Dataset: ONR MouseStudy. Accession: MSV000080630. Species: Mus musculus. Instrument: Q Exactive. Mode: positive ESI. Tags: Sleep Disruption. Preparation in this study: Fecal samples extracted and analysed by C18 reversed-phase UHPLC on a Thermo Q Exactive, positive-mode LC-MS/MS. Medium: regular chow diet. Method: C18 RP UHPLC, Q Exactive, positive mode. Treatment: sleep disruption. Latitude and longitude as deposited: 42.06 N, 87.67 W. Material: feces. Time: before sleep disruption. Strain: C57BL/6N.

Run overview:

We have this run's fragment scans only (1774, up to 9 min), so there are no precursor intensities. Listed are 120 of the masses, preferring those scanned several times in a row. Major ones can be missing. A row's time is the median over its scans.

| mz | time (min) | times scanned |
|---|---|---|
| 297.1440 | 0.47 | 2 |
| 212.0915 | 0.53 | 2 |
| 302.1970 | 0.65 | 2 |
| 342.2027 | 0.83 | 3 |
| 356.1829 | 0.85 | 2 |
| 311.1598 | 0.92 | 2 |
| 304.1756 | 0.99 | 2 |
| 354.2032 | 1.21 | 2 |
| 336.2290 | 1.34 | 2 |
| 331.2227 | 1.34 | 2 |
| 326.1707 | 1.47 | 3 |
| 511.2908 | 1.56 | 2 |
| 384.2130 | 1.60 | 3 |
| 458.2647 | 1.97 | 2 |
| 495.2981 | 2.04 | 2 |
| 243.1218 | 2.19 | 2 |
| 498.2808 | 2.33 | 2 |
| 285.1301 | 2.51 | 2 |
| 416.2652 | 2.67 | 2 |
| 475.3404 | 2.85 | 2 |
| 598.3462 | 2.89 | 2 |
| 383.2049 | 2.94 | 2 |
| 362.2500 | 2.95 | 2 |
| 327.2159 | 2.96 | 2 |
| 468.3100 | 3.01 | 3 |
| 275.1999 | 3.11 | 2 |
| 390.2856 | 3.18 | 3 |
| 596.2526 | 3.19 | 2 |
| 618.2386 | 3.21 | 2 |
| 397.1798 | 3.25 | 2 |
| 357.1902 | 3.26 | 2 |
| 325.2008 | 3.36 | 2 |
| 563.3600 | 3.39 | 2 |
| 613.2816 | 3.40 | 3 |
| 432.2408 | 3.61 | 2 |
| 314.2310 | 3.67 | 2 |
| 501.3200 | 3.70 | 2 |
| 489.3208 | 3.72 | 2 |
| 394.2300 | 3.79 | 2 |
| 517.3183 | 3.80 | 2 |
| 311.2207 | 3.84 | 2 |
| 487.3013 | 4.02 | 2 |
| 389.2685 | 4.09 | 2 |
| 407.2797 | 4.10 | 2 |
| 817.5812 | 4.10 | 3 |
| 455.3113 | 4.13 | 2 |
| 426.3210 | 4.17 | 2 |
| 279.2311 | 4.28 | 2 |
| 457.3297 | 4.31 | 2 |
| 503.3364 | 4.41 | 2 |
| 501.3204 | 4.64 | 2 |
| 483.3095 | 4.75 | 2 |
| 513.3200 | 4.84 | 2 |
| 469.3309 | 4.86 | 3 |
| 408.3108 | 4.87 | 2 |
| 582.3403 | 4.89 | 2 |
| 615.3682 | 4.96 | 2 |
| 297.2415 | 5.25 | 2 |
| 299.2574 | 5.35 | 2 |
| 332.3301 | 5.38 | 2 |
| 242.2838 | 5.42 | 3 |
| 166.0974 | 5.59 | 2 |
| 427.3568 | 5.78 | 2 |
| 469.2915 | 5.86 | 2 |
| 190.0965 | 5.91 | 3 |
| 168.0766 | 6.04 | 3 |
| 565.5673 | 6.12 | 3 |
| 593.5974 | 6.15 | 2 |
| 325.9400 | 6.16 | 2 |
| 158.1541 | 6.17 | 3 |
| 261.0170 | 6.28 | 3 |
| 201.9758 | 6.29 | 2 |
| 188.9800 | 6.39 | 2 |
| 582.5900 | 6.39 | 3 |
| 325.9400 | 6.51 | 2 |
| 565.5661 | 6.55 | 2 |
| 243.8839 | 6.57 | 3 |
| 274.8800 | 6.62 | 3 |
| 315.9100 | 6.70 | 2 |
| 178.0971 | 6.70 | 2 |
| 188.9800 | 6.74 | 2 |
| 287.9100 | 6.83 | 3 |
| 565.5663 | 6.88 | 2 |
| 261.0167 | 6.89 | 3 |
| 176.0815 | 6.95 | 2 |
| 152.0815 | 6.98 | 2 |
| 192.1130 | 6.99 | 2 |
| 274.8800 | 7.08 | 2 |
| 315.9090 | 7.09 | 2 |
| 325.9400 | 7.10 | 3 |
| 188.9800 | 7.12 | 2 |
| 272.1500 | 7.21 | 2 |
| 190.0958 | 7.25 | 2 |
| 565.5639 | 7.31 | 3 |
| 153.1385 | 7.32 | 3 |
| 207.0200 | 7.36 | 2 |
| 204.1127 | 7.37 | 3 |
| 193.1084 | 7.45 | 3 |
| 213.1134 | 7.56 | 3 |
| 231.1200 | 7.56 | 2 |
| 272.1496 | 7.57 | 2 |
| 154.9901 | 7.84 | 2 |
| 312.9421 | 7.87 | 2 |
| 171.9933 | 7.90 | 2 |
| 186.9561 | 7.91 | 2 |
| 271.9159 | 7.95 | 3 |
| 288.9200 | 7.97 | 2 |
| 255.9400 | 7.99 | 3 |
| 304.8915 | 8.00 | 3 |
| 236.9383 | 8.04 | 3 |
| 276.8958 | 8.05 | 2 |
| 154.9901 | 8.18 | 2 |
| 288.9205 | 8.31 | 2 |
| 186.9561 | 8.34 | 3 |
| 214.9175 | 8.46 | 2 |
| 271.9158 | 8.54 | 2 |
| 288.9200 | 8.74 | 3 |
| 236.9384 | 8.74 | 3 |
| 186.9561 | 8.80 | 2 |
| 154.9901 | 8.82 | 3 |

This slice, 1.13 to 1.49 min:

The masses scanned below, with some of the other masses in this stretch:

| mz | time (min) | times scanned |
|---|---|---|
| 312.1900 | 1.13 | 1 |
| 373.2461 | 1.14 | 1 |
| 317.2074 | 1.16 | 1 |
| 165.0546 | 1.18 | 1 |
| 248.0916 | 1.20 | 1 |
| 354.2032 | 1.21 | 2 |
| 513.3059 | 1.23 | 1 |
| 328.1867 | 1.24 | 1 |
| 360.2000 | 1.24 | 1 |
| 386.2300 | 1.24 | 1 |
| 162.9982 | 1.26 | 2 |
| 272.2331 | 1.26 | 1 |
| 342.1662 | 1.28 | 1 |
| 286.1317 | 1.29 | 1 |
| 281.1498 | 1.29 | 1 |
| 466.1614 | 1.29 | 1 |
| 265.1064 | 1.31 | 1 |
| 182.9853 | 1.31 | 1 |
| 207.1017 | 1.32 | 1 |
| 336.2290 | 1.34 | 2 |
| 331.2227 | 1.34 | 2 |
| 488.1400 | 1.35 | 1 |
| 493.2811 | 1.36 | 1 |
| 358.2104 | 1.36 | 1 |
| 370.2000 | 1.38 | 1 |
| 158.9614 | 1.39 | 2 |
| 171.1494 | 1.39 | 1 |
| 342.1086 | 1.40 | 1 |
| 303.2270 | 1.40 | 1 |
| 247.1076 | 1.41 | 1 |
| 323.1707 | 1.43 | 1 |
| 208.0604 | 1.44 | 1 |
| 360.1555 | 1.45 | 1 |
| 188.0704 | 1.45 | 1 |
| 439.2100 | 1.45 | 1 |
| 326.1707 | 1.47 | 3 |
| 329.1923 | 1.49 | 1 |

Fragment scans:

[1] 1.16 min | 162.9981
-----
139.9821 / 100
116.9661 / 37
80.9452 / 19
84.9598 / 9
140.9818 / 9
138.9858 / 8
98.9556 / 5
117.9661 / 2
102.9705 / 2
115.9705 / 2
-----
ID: Likely inorganic or metal-containing ion.

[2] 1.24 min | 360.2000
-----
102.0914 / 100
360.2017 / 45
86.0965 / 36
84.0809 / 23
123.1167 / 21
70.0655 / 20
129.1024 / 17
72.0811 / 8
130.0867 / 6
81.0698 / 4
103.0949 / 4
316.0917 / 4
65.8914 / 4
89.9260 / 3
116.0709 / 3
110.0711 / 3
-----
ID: C17H30NO7+; most likely C17H29NO7 as [M+H]+. No structure assigned.
Chance of each structure for C17H29NO7 [M+H]+:
- 13% CC1(C)CC(OC(=O)CC(CC(=O)O)C(=O)O)CC(C)(C)N1CCO (in silico)
- 87% something else
Peaks:
- 70.0655 = C4H8N+
- 72.0811 = C4H10N+
- 81.0698 = C6H9+
- 84.0809 = C5H10N+
- 86.0965 = C5H12N+
- 102.0914 = C5H12NO+
- 123.1167 = C9H15+
- 130.0867 = C6H12NO2+
- 360.2017 = C17H30NO7+ (precursor)

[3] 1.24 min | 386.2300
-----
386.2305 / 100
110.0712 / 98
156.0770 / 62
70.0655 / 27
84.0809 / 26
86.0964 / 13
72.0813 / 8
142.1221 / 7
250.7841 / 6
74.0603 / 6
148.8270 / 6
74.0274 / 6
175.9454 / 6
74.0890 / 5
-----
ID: Tentative composition C18H32N3O6+. A better scan would help confirm this.
Peaks:
- 70.0655 = C4H8N+
- 72.0813 = C4H10N+
- 74.0603 = C3H8NO+
- 84.0809 = C5H10N+
- 86.0964 = C5H12N+
- 110.0712 = C5H8N3+
- 142.1221 = C8H16NO+
- 156.0770 = C6H10N3O2+
- 386.2305 = C18H32N3O6+ (precursor)

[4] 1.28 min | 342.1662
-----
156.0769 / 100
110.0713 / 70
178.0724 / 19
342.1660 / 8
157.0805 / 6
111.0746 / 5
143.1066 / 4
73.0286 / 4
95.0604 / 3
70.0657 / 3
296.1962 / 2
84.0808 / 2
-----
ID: Tentative composition C15H24N3O6+. This spectrum alone may not be enough to confirm it.
Chance of each structure for C15H23N3O6 [M+H]+:
- 38% Pro-Glu-Pro, O=C(O)CCC(NC(=O)C1CCCN1)C(=O)N1CCCC1C(=O)O
- 62% something else
Peaks:
- 73.0286 = C3H5O2+
- 110.0713 = C5H8N3+
- 143.1066 = C8H15O2+
- 156.0769 = C6H10N3O2+
- 178.0724 = C6H12NO5+
- 342.1660 = C15H24N3O6+ (precursor)

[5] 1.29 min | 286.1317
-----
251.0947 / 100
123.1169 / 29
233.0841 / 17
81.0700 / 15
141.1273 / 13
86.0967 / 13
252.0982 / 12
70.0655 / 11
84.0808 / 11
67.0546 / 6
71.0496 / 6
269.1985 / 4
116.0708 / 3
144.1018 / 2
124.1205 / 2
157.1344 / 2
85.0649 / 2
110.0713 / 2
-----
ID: Tentative composition C10H24NO6S+.
Peaks:
- 67.0546 = C5H7+
- 71.0496 = C4H7O+
- 81.0700 = C6H9+
- 123.1169 = C9H15+
- 141.1273 = C9H17O+
- 233.0841 = C10H17O4S+
- 251.0947 = C10H19O5S+

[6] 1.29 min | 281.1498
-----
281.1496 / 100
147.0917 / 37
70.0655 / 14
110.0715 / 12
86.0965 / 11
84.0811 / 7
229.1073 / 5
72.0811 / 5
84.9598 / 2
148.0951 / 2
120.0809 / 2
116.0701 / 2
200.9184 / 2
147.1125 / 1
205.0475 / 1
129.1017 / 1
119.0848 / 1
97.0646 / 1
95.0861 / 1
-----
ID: C14H21N2O4+; most likely C14H20N2O4 as [M+H]+. No structure assigned.
Peaks:
- 70.0655 = C4H8N+
- 72.0811 = C4H10N+
- 84.0811 = C5H10N+
- 86.0965 = C5H12N+
- 116.0701 = C5H10NO2+
- 120.0809 = C8H10N+
- 147.0917 = C9H11N2+
- 281.1496 = C14H21N2O4+ (precursor)

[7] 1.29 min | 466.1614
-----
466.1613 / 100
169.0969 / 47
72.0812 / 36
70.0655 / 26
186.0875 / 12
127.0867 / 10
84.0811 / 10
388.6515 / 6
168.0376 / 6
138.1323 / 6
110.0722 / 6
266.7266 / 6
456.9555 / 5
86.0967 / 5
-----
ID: Ranked ion formulas (unconfirmed): C24H24N3O7+, score 0.10. Fragments with one fitting formula: 86.0967 C5H12N+, 84.0811 C5H10N+, 72.0812 C4H10N+, 70.0655 C4H8N+.

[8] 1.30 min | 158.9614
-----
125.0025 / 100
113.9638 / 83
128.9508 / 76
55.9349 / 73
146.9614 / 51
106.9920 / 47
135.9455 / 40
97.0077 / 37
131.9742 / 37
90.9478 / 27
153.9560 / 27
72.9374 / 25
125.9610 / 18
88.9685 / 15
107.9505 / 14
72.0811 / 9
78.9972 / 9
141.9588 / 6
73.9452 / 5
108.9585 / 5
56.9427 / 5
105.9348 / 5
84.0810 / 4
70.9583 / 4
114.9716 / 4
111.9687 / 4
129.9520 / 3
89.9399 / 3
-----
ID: Likely salt cluster ion.

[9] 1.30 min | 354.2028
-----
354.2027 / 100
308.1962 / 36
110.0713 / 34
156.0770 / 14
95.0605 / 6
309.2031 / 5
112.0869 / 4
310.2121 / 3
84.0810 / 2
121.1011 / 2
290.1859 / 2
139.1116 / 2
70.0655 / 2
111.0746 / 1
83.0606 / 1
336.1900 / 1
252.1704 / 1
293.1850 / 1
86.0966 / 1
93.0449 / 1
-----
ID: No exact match. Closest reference: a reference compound, CCCCCC(CC)NC(Cc1cnc[nH]1)C(=O)O ([M+H]+ 268.2020), shifted by +86.0004 (+C3H2O3). 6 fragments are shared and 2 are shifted. Ion C17H28N3O5+, neutral C17H27N3O5. The scaffold is a hypothesis.
Peaks:
- 83.0606 = C4H7N2+
- 93.0449 = C5H5N2+
- 95.0605 = C5H7N2+
- 110.0713 = C5H8N3+
- 112.0869 = C5H10N3+
- 156.0770 = C6H10N3O2+
- 308.1962 = C16H26N3O3+
- 310.2121 = C16H28N3O3+
- 336.1900 = C17H26N3O4+
- 354.2027 = C17H28N3O5+ (precursor)

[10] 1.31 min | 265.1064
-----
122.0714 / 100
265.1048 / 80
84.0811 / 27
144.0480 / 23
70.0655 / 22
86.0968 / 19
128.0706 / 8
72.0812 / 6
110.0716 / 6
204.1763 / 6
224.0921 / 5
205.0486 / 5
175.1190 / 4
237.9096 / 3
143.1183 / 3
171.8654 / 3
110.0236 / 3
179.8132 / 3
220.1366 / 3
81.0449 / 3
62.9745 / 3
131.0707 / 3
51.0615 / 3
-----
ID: Fragments with one fitting formula: 86.0968 C5H12N+, 84.0811 C5H10N+, 72.0812 C4H10N+, 70.0655 C4H8N+.

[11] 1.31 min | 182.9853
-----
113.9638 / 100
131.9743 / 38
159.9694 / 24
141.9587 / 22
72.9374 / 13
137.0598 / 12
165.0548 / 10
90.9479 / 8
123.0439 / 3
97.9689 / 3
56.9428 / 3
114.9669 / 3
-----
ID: Likely inorganic or metal-containing ion.

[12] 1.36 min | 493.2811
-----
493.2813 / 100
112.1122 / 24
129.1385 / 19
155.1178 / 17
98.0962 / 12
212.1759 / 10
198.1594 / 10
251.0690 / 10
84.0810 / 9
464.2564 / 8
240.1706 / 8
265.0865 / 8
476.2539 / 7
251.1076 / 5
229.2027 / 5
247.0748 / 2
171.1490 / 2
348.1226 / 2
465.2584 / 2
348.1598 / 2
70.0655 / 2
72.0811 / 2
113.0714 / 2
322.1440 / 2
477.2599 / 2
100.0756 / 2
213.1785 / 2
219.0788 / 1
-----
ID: Tentatively O=C1C2c3cc(ccc3OC2c2ccc(O)cc2)C2CC(O)=NCCCN1CCCCNCCCN2 or a related isomer (C28H36N4O4, [M+H]+). Class: 2-arylbenzofuran flavonoids.
Chance of each structure for C28H36N4O4 [M+H]+:
- 42% O=C1C2c3cc(ccc3OC2c2ccc(O)cc2)C2CC(O)=NCCCN1CCCCNCCCN2
- 13% O=C1CC2NCCCNCCCCN(CCCN1)C(=O)C1c3c(cccc32)OC1c1ccc(O)cc1
- 6% O=C1CC2NCCCNCCCCN(CCCN1)C(=O)C=Cc1ccc(O)c(c1)Oc1ccc2cc1
- 39% something else
Peaks:
- 70.0655 = C4H8N+
- 72.0811 = C4H10N+
- 84.0810 = C5H10N+
- 98.0962 = C6H12N+
- 100.0756 = C5H10NO+
- 112.1122 = C7H14N+
- 113.0714 = C5H9N2O+
- 129.1385 = C7H17N2+
- 155.1178 = C8H15N2O+
- 171.1490 = C9H19N2O+
- 198.1594 = C10H20N3O+
- 212.1759 = C11H22N3O+
- 229.2027 = C11H25N4O+
- 240.1706 = C12H22N3O2+
- 247.0748 = C17H11O2+
- 251.1076 = C17H15O2+
- 265.0865 = C17H13O3+
- 322.1440 = C20H20NO3+
- 348.1226 = C21H18NO4+
- 348.1598 = C22H22NO3+
- 464.2564 = C27H34N3O4+
- 476.2539 = C28H34N3O4+
- 493.2813 = C28H37N4O4+ (precursor)

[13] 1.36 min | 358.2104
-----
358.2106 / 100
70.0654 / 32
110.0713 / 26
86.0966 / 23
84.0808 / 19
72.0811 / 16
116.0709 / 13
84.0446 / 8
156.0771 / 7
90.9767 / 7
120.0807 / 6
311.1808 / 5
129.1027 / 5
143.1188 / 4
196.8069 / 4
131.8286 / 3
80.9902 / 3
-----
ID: C18H29N3NaO3+; most likely C18H29N3O3 as [M+Na]+. No structure assigned. This ion alone may not settle the call.
Peaks:
- 70.0654 = C4H8N+
- 72.0811 = C4H10N+
- 84.0446 = C4H6NO+
- 84.0808 = C5H10N+
- 86.0966 = C5H12N+
- 110.0713 = C5H8N3+
- 116.0709 = C5H10NO2+
- 120.0807 = C8H10N+
- 129.1027 = C6H13N2O+
- 143.1188 = C7H15N2O+
- 358.2106 = C18H29N3NaO3+ (precursor)

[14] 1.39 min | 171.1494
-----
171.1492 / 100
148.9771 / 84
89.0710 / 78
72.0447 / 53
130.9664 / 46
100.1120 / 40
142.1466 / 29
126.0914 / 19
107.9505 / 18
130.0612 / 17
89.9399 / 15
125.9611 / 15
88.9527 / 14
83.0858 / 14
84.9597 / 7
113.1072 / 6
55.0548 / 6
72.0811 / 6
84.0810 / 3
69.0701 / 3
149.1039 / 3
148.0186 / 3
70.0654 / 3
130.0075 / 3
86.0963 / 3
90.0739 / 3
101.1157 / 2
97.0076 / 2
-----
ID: Tentative composition C9H19N2O+.
Peaks:
- 55.0548 = C4H7+
- 72.0447 = C3H6NO+
- 72.0811 = C4H10N+
- 83.0858 = C6H11+
- 89.0710 = C3H9N2O+
- 100.1120 = C6H14N+
- 113.1072 = C6H13N2+
- 126.0914 = C7H12NO+
- 171.1492 = C9H19N2O+ (precursor)

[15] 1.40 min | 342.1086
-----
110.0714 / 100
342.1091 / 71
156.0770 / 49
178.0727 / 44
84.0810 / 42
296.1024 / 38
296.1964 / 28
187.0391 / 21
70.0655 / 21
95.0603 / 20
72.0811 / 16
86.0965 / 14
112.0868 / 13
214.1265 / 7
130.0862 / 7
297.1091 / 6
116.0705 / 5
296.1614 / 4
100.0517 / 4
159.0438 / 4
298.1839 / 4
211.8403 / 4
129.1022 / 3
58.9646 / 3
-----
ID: C17H16N3O5+; most likely C17H15N3O5 as [M+H]+. No structure assigned.
Peaks:
- 70.0655 = C4H8N+
- 84.0810 = C5H10N+
- 95.0603 = C5H7N2+
- 110.0714 = C5H8N3+
- 112.0868 = C5H10N3+
- 116.0705 = C5H10NO2+
- 156.0770 = C6H10N3O2+
- 159.0438 = C10H7O2+
- 187.0391 = C11H7O3+
- 296.1024 = C16H14N3O3+
- 342.1091 = C17H16N3O5+ (precursor)

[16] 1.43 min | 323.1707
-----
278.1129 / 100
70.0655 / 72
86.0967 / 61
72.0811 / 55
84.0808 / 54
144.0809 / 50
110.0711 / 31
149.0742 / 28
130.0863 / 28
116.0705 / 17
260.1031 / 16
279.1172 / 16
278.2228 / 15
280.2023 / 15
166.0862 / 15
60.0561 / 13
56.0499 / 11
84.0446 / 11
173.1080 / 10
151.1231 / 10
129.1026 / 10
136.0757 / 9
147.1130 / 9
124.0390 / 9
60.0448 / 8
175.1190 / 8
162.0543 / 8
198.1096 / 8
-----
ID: Ranked ion formulas (unconfirmed): C15H23N4O4+, score 0.13. Precursor loses C2H7N to 278.1129. Fragments with one fitting formula: 151.1231 C9H15N2+, 144.0809 C10H10N+, 116.0705 C5H10NO2+, 86.0967 C5H12N+, 84.0808 C5H10N+, 84.0446 C4H6NO+, 72.0811 C4H10N+, 70.0655 C4H8N+, 60.0448 C2H6NO+, 56.0499 C3H6N+.

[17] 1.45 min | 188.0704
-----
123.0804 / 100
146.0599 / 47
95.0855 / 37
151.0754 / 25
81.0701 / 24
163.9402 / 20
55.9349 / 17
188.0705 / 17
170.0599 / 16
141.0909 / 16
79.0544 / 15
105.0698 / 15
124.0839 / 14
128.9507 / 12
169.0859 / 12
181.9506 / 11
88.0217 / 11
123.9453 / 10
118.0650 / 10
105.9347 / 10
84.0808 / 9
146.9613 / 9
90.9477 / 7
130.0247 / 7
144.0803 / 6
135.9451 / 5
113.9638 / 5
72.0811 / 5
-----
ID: Tentative composition C11H10NO2+. May be an in-source fragment. Much of the strong signal is not assigned to this ion.

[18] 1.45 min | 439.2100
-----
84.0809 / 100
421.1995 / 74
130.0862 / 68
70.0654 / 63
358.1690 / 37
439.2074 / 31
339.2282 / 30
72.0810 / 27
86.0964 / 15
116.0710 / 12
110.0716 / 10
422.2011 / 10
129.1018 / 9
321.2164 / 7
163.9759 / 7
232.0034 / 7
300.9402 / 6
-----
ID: Ranked ion formulas (unconfirmed): C18H35N2O8S+, score 0.11. Precursor loses H2O to 421.1995. Fragments with one fitting formula: 116.0710 C5H10NO2+, 86.0964 C5H12N+, 84.0809 C5H10N+, 72.0810 C4H10N+, 70.0654 C4H8N+.

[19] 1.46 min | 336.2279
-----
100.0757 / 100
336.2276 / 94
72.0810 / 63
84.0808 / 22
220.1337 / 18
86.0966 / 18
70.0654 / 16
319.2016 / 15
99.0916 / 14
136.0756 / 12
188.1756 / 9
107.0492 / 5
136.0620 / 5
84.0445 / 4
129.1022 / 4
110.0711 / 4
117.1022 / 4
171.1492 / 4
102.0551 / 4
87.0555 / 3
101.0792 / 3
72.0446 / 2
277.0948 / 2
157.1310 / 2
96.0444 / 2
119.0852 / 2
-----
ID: Elutes with scan 13, and together they fit one molecule, C18H29N3O3, as [M+Na]+ there and [M+H]+ here. So this ion is probably C18H30N3O3+.
Peaks:
- 70.0654 = C4H8N+
- 72.0810 = C4H10N+
- 84.0445 = C4H6NO+
- 84.0808 = C5H10N+
- 86.0966 = C5H12N+
- 99.0916 = C5H11N2+
- 100.0757 = C5H10NO+
- 107.0492 = C7H7O+
- 136.0756 = C8H10NO+
- 188.1756 = C9H22N3O+
- 220.1337 = C13H18NO2+
- 319.2016 = C18H27N2O3+
- 336.2276 = C18H30N3O3+ (precursor)

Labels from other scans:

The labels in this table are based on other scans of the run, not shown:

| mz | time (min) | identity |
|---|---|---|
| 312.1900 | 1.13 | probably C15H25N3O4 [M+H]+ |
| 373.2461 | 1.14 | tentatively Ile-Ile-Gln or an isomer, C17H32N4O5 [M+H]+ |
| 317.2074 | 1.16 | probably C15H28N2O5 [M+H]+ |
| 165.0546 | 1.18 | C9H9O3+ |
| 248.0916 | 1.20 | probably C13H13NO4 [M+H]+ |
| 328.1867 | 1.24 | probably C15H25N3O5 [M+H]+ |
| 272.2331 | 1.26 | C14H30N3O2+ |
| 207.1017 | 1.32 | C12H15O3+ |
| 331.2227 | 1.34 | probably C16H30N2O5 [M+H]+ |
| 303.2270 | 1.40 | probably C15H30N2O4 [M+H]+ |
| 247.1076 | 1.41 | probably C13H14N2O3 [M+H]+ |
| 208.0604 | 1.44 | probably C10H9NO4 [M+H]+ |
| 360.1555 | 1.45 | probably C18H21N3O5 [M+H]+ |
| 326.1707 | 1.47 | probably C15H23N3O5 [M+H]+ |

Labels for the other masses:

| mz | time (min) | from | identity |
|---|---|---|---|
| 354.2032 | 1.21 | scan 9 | probably C17H27N3O5 [M+H]+ |
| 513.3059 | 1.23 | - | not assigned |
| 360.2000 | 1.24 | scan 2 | probably C17H29NO7 [M+H]+ |
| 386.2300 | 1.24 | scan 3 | tentatively C18H32N3O6+ |
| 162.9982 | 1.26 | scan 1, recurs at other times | probably an inorganic or metal-containing ion (perhaps background, or a peak's tail) |
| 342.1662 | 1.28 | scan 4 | tentatively C15H24N3O6+ |
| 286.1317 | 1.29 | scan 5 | tentatively C10H24NO6S+ |
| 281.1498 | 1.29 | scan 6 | probably C14H20N2O4 [M+H]+ |
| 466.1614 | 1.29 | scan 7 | not assigned |
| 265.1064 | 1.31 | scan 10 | not assigned |
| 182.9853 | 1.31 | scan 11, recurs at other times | probably an inorganic or metal-containing ion (perhaps background, or a peak's tail) |
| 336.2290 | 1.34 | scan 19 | probably C18H29N3O3 [M+H]+ |
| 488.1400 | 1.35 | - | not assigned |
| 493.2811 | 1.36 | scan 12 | tentatively O=C1C2c3cc(ccc3OC2c2ccc(O)cc2)C2CC(O)=NCCCN1CCCCNCCCN2 or an isomer, C28H36N4O4 [M+H]+ |
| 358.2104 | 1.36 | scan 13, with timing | probably [M+Na]+ of the molecule that gives 336.2290 (C18H29N3O3) |
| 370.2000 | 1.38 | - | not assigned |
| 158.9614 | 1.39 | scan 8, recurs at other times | probably a salt cluster ion (perhaps background, or a peak's tail) |
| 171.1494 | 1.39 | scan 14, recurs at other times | tentatively C9H19N2O+ (perhaps background, or a peak's tail) |
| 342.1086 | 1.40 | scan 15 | probably C17H15N3O5 [M+H]+ |
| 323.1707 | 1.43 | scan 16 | not assigned |
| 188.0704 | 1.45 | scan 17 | tentatively C11H10NO2+ (the spectrum may be mixed) |
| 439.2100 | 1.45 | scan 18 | not assigned |
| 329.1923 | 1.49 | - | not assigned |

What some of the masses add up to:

- At 1.34 min, 2 masses probably come from one molecule, C18H29N3O3: 336.2290 [M+H]+ and 358.2104 [M+Na]+.